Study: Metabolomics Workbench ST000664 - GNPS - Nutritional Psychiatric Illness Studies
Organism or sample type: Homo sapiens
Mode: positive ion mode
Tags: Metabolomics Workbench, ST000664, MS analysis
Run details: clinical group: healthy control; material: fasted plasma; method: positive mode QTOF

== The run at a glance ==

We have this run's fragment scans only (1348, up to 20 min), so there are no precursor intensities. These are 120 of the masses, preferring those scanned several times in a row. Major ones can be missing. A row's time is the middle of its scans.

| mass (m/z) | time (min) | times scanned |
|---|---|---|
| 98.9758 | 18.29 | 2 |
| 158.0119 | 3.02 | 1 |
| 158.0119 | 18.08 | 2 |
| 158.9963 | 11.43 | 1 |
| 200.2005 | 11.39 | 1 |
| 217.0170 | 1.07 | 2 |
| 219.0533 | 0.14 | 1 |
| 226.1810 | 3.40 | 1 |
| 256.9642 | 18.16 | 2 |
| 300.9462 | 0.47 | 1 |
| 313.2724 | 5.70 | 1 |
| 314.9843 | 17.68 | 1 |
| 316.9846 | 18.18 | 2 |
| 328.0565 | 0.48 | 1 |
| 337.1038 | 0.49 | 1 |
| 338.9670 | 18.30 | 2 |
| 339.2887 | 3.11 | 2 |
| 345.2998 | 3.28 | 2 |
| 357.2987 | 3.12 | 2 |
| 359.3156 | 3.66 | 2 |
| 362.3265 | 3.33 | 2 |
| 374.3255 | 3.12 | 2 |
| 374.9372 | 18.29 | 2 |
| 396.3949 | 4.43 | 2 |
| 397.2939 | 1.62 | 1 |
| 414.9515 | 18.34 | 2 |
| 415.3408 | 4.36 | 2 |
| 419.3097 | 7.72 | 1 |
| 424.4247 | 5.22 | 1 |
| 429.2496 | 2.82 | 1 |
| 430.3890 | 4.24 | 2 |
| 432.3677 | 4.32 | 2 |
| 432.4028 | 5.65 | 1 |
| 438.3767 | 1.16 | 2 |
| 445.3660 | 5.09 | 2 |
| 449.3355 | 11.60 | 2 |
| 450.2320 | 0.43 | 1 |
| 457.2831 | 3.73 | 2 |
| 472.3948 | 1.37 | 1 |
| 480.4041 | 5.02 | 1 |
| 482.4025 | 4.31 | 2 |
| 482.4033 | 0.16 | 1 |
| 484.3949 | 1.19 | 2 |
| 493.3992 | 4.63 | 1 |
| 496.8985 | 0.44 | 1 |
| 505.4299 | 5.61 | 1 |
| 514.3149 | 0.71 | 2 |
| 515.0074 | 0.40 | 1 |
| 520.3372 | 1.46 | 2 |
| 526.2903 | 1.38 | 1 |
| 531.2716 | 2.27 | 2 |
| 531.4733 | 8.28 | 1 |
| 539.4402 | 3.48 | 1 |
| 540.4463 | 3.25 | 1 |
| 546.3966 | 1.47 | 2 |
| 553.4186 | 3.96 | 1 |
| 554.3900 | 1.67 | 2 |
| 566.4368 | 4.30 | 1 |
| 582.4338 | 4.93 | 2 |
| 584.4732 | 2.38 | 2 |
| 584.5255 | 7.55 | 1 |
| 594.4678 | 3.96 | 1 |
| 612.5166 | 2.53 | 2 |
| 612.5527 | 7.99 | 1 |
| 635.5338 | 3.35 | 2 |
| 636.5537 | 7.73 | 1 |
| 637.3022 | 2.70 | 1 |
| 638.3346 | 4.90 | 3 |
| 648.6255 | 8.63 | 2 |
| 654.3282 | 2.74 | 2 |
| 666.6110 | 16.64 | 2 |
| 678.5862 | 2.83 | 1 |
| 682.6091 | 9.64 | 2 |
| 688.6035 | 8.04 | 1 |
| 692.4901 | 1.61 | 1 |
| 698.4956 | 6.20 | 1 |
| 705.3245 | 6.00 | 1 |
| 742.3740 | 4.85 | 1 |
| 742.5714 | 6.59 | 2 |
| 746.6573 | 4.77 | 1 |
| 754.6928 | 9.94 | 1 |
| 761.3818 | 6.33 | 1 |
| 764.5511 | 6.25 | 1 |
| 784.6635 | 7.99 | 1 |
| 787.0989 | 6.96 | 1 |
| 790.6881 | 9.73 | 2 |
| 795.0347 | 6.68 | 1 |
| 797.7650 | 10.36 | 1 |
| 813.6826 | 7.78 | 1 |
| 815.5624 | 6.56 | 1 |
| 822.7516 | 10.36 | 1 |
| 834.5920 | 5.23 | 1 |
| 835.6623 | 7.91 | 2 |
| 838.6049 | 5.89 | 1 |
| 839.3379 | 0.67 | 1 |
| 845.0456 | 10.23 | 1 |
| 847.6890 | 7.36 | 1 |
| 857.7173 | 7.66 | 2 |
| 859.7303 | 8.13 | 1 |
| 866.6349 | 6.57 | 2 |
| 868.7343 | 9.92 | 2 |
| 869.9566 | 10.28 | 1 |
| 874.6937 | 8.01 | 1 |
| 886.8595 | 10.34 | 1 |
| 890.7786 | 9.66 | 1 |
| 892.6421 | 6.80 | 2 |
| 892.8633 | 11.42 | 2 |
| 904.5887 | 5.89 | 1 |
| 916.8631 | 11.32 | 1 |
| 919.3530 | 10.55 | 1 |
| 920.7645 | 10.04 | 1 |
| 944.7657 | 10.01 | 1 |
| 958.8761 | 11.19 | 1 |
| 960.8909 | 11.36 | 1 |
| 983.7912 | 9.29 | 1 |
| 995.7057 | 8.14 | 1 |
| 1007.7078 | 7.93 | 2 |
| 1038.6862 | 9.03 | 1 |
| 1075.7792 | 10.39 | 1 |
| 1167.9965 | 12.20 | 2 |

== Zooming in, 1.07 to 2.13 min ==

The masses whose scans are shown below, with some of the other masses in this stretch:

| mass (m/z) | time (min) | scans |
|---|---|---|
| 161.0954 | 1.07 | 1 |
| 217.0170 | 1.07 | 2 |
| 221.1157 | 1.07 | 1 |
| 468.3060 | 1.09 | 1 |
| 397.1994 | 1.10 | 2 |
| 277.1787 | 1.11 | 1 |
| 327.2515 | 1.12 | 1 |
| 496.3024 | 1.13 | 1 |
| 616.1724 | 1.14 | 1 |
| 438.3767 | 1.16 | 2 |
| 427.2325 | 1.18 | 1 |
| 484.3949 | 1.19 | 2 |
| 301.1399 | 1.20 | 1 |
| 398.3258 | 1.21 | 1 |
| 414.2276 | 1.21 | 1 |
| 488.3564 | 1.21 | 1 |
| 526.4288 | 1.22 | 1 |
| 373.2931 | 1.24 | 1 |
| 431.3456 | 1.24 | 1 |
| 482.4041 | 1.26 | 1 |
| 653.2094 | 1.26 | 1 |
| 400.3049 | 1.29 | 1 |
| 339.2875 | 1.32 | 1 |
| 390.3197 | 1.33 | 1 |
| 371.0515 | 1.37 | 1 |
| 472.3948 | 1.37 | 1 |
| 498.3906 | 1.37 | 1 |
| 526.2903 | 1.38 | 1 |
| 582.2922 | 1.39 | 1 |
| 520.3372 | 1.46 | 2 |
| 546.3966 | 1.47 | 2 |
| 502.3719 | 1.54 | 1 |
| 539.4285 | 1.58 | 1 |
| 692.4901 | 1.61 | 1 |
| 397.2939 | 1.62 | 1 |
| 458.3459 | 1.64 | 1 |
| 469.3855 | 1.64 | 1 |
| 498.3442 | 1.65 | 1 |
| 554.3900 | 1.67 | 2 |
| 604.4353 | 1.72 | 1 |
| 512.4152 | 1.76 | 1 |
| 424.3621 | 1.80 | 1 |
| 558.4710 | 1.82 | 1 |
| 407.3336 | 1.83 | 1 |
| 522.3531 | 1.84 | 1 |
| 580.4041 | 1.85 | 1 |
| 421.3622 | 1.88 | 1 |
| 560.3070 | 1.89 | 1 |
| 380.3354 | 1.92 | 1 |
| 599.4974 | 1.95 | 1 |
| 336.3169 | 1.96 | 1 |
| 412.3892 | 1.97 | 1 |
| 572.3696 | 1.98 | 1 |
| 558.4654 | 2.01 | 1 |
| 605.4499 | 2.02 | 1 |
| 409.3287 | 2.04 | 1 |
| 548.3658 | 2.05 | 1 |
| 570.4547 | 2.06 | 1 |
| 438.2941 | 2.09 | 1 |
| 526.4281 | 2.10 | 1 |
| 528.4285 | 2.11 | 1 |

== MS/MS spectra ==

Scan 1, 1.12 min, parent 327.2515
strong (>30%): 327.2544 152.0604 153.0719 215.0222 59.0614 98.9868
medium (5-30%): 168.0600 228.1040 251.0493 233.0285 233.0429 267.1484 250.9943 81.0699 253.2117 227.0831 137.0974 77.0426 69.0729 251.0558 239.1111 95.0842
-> Ion formula probably C19H35O4+. The call may need more than this one scan.

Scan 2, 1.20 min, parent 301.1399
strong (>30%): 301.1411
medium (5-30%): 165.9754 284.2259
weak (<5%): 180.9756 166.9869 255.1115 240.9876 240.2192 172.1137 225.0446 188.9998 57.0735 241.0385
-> Ion formula probably C16H22NaO4+.

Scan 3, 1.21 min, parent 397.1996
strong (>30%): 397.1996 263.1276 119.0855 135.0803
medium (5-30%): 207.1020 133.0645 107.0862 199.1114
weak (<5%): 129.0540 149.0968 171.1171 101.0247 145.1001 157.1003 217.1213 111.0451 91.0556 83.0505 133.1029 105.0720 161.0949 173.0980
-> Ion formula probably C24H29O5+. Confidence 0.58.
Peak formulas, by exact mass: 107.0862 C8H11+; 111.0451 C6H7O2+; 119.0855 C9H11+; 129.0540 C6H9O3+; 133.0645 C9H9O+; 135.0803 C9H11O+; 149.0968 C10H13O+; 157.1003 C12H13+; 171.1171 C13H15+; 199.1114 C14H15O+; 207.1020 C12H15O3+; 217.1213 C14H17O2+; 263.1276 C15H19O4+; 397.1996 C24H29O5+ (precursor)
Structure candidates for C24H30O6 [M+H-H2O]+, most likely first: Dimethyldibenzylidene sorbitol, Cc1ccc(C2OC3COC(c4ccc(C)c(C)c4)OC3C(C(O)CO)O2)cc1C (10%); Cc1cc(C)cc(C2OC3COC(c4cc(C)cc(C)c4)OC3C(C(O)CO)O2)c1 (3%); none of these (87%)

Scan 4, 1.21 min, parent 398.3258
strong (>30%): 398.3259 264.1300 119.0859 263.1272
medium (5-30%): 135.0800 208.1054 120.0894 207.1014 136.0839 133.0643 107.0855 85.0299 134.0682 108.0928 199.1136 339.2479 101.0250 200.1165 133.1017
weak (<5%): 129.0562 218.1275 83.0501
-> Ion formula probably C23H44NO4+.

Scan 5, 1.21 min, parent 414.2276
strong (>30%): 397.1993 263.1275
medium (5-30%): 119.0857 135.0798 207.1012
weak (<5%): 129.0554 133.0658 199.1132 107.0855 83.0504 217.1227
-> C24H32NO5+; most likely C24H28O5 as [M+NH4]+. No structure assigned. Confidence 0.86.
Peak formulas, by exact mass: 119.0857 C9H11+; 129.0554 C6H9O3+; 133.0658 C9H9O+; 135.0798 C9H11O+; 207.1012 C12H15O3+; 263.1275 C15H19O4+; 397.1993 C24H29O5+

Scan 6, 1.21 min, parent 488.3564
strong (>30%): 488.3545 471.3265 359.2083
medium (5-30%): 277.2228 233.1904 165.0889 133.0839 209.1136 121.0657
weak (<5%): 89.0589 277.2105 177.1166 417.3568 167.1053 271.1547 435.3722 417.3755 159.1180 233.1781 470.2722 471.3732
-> The ion is C26H50NO7+. This scan alone may not settle the call.

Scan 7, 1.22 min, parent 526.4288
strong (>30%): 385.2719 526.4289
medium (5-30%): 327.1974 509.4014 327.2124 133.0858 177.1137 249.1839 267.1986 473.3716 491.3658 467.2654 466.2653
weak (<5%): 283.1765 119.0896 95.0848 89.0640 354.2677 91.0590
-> Ion formula probably C27H60NO8+.

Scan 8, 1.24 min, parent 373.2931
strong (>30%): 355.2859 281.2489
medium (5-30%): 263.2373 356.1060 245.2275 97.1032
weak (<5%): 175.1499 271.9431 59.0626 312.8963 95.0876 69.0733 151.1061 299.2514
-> A weak lead: MG 18:1;O, C21H40O5, [M+H]+. This scan alone may not settle the call. Confidence 0.55.
Peak formulas, by exact mass: 245.2275 C18H29+; 263.2373 C18H31O+; 281.2489 C18H33O2+; 355.2859 C21H39O4+

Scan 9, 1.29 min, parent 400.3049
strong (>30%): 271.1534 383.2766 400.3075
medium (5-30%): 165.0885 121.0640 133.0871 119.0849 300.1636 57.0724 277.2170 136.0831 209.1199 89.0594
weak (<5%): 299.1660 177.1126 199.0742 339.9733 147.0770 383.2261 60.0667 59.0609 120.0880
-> Ion formula probably C22H42NO5+. This scan alone may not settle the call. Confidence 0.83.
Peak formulas, by exact mass: 119.0849 C9H11+; 121.0640 C8H9O+; 271.1534 C14H23O5+; 400.3075 C22H42NO5+ (precursor)

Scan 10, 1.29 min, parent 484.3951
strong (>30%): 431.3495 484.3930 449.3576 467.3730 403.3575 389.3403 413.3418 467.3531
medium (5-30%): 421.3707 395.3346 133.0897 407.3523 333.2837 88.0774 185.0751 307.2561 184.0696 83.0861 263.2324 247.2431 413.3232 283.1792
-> Precursor loses NH3 to 467.3730. Fragments with one fitting formula: 83.0861 C6H11+.

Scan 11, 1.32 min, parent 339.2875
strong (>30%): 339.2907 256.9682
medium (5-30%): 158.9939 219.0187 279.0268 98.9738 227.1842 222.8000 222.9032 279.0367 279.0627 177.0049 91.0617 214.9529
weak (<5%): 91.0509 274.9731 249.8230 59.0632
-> Ion formula probably C21H39O3+. Another ion of the same compound would help confirm this.

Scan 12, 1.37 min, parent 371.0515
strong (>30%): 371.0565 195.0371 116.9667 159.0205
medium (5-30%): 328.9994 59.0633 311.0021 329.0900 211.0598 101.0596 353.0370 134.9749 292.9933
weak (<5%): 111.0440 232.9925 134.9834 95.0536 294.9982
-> Likely metal adduct ion. This scan alone may not settle the call. Confidence 0.73.

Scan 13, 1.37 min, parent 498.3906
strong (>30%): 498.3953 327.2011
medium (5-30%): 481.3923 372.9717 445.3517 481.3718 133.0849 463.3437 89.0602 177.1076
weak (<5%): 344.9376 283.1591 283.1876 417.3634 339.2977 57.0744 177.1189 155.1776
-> Ion formula probably C32H52NO3+.

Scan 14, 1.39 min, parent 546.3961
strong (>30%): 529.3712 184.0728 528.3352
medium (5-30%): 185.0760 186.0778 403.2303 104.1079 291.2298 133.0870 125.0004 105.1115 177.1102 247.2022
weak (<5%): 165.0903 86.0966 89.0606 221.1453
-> Precursor loses NH3 to 529.3712. Fragments with one fitting formula: 104.1079 C5H14NO+. Commonly read as 104.1079 (choline), though other structures fit.

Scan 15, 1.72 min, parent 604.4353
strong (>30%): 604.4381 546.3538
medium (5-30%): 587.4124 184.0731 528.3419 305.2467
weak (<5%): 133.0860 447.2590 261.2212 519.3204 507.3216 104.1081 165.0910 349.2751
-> Ion formula probably C32H62NO9+.

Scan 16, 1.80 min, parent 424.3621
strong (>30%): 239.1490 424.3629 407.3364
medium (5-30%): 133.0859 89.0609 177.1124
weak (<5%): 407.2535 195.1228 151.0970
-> Likely Laureth-5, CCCCCCCCCCCCOCCOCCOCCOCCOCCO or a close isomer (C22H46O6, [M+NH4]+). Confidence 0.78.
Peak formulas, by exact mass: 239.1490 C10H23O6+; 407.3364 C22H47O6+; 424.3629 C22H50NO6+ (precursor)

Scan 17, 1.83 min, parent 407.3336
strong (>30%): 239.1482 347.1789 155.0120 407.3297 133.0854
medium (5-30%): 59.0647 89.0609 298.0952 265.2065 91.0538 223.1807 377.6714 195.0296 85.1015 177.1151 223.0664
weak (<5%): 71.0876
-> Appears at about the same time as scan 16, and the two masses fit one molecule, C22H46O6, as [M+NH4]+ there and [M+H]+ here. [M+H]+ of C22H46O6; a weak lead is Laureth-5, CCCCCCCCCCCCOCCOCCOCCOCCOCCO or something close to it.

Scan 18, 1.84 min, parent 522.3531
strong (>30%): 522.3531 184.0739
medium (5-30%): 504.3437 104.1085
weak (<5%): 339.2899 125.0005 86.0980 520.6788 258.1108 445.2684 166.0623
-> LPC 18:1, C26H52NO7P, [M+H]+; lysophosphatidylcholine by its class-specific fragments. The chain is known only by its carbons and double bonds.
Peak formulas, by exact mass: 125.0005 C2H6O4P+; 184.0739 C5H15NO4P+; 339.2899 C21H39O3+; 504.3437 C26H51NO6P+; 522.3531 C26H53NO7P+ (precursor)

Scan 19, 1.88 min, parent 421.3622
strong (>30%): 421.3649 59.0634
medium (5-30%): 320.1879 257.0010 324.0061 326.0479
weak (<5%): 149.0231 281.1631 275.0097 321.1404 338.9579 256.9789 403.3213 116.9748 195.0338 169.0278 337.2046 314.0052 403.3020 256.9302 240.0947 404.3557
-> The ion is C22H49N2O5+. Another ion of the same compound would help confirm this.

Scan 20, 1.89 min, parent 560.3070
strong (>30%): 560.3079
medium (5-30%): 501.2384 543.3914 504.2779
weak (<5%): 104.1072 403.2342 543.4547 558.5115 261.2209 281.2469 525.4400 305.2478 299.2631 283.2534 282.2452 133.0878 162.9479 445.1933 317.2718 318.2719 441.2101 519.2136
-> Appears at about the same time as scan 18, and the two masses fit one molecule, C26H52NO7P, as [M+H]+ there and [M+K]+ here. A weak lead: LPC 18:1, C26H52NO7P, [M+K]+. This scan alone may not settle the call. Confidence 0.67.
Peak formulas, by exact mass: 104.1072 C5H14NO+; 261.2209 C18H29O+; 281.2469 C18H33O2+; 299.2631 C21H33N+•; 305.2478 C20H33O2+; 501.2384 C23H43KO7P+; 560.3079 C26H52KNO7P+ (precursor)

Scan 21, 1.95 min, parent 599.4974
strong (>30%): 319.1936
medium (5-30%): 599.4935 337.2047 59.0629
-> Ion formula probably C34H67N2O6+. Another ion of the same compound would help confirm this.

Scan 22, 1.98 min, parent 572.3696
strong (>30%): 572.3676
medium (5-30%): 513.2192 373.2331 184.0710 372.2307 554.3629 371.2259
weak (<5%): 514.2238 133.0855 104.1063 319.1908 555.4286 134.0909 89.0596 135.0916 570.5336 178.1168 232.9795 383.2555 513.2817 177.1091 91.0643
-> Ion formula probably C30H55NO7P+. The call may need more than this one scan.

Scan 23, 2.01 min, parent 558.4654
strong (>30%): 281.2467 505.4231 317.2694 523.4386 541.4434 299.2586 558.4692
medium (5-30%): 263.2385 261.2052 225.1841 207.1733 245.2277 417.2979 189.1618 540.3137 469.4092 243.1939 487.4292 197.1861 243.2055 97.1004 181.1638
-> Ion formula probably C32H64NO6+. Confidence 0.89.
Peak formulas, by exact mass: 97.1004 C7H13+; 207.1733 C14H23O+; 225.1841 C14H25O2+; 243.1939 C14H27O3+; 245.2277 C18H29+; 261.2052 C14H29O4+; 263.2385 C18H31O+; 281.2467 C18H33O2+; 299.2586 C18H35O3+; 317.2694 C18H37O4+; 505.4231 C32H57O4+; 523.4386 C32H59O5+; 541.4434 C32H61O6+; 558.4692 C32H64NO6+ (precursor)

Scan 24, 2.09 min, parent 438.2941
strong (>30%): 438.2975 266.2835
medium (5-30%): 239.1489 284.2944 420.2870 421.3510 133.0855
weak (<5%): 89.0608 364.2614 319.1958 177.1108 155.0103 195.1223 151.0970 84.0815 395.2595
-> Ion formula probably C21H45NO6P+. Confidence 0.53.
Peak formulas, by exact mass: 155.0103 C3H8O5P+; 266.2835 C18H36N+; 284.2944 C18H38NO+; 364.2614 C18H39NO4P+; 420.2870 C21H43NO5P+; 438.2975 C21H45NO6P+ (precursor)

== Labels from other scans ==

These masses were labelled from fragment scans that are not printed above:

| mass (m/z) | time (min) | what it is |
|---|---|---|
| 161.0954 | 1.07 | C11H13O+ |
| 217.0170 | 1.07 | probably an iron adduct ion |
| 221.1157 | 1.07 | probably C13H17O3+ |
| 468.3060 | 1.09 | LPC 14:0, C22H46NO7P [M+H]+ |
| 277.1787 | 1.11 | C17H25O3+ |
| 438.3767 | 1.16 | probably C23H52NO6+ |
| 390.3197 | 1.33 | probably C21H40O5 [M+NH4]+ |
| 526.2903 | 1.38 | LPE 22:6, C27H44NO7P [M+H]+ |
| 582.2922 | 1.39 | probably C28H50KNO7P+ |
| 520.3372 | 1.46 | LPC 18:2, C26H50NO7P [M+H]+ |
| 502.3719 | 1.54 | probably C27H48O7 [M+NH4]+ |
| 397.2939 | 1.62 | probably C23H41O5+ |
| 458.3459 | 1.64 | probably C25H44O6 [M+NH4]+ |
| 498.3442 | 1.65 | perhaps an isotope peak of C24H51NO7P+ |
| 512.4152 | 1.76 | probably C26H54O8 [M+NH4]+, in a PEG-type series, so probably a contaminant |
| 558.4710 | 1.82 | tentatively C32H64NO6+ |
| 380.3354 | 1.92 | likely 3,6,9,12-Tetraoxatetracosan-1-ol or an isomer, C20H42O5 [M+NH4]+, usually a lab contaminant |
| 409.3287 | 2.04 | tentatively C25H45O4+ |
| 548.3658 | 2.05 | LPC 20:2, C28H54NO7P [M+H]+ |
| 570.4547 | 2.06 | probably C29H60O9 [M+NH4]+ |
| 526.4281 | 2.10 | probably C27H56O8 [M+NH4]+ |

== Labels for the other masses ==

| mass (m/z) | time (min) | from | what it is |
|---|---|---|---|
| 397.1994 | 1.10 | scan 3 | tentatively C24H29O5+ |
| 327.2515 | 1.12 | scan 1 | tentatively C19H35O4+ |
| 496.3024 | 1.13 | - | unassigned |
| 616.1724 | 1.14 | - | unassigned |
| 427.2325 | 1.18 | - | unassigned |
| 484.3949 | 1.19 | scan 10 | unassigned |
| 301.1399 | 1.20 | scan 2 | tentatively C16H22NaO4+ |
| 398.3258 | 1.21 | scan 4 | tentatively C23H44NO4+ |
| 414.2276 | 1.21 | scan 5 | probably C24H28O5 [M+NH4]+ |
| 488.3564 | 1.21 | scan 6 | probably C26H50NO7+ |
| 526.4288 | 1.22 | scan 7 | tentatively C27H60NO8+ |
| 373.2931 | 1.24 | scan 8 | tentatively MG 18:1;O, C21H40O5 [M+H]+ |
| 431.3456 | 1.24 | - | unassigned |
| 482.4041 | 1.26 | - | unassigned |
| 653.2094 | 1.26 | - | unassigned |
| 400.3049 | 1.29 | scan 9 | tentatively C22H42NO5+ |
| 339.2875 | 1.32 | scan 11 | tentatively C21H39O3+ |
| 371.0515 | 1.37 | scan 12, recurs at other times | probably a metal adduct ion (perhaps background, or a peak's tail) |
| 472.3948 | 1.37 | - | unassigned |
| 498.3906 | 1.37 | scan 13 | tentatively C32H52NO3+ |
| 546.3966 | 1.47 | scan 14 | unassigned |
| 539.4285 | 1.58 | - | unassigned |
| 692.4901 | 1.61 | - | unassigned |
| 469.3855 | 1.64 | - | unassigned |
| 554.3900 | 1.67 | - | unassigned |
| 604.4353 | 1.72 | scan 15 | tentatively C32H62NO9+ |
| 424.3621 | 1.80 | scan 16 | likely Laureth-5 or an isomer, C22H46O6 [M+NH4]+, usually a lab contaminant |
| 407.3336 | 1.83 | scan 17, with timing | probably [M+H]+ of the molecule that gives 424.3621 (likely Laureth-5 or an isomer), usually a lab contaminant |
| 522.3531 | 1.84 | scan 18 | LPC 18:1, C26H52NO7P [M+H]+ |
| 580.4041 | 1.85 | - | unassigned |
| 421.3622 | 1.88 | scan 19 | probably C22H49N2O5+ |
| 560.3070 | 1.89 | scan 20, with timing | probably [M+K]+ of the molecule that gives 522.3531 (LPC 18:1) |
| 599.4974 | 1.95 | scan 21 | tentatively C34H67N2O6+ |
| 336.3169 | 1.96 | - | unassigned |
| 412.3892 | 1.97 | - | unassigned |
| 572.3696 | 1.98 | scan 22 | tentatively C30H55NO7P+ |
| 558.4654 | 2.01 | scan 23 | tentatively C32H64NO6+ |
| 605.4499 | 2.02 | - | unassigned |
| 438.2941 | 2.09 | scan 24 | tentatively C21H45NO6P+ |
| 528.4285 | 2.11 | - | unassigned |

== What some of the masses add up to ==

- At 1.80 min, 2 masses probably come from one molecule, likely Laureth-5 or an isomer (C22H46O6), usually a lab contaminant: 424.3621 [M+NH4]+ and 407.3336 [M+H]+.
- At 1.84 min, 2 masses probably come from one molecule, LPC 18:1 (C26H52NO7P): 522.3531 [M+H]+ and 560.3070 [M+K]+.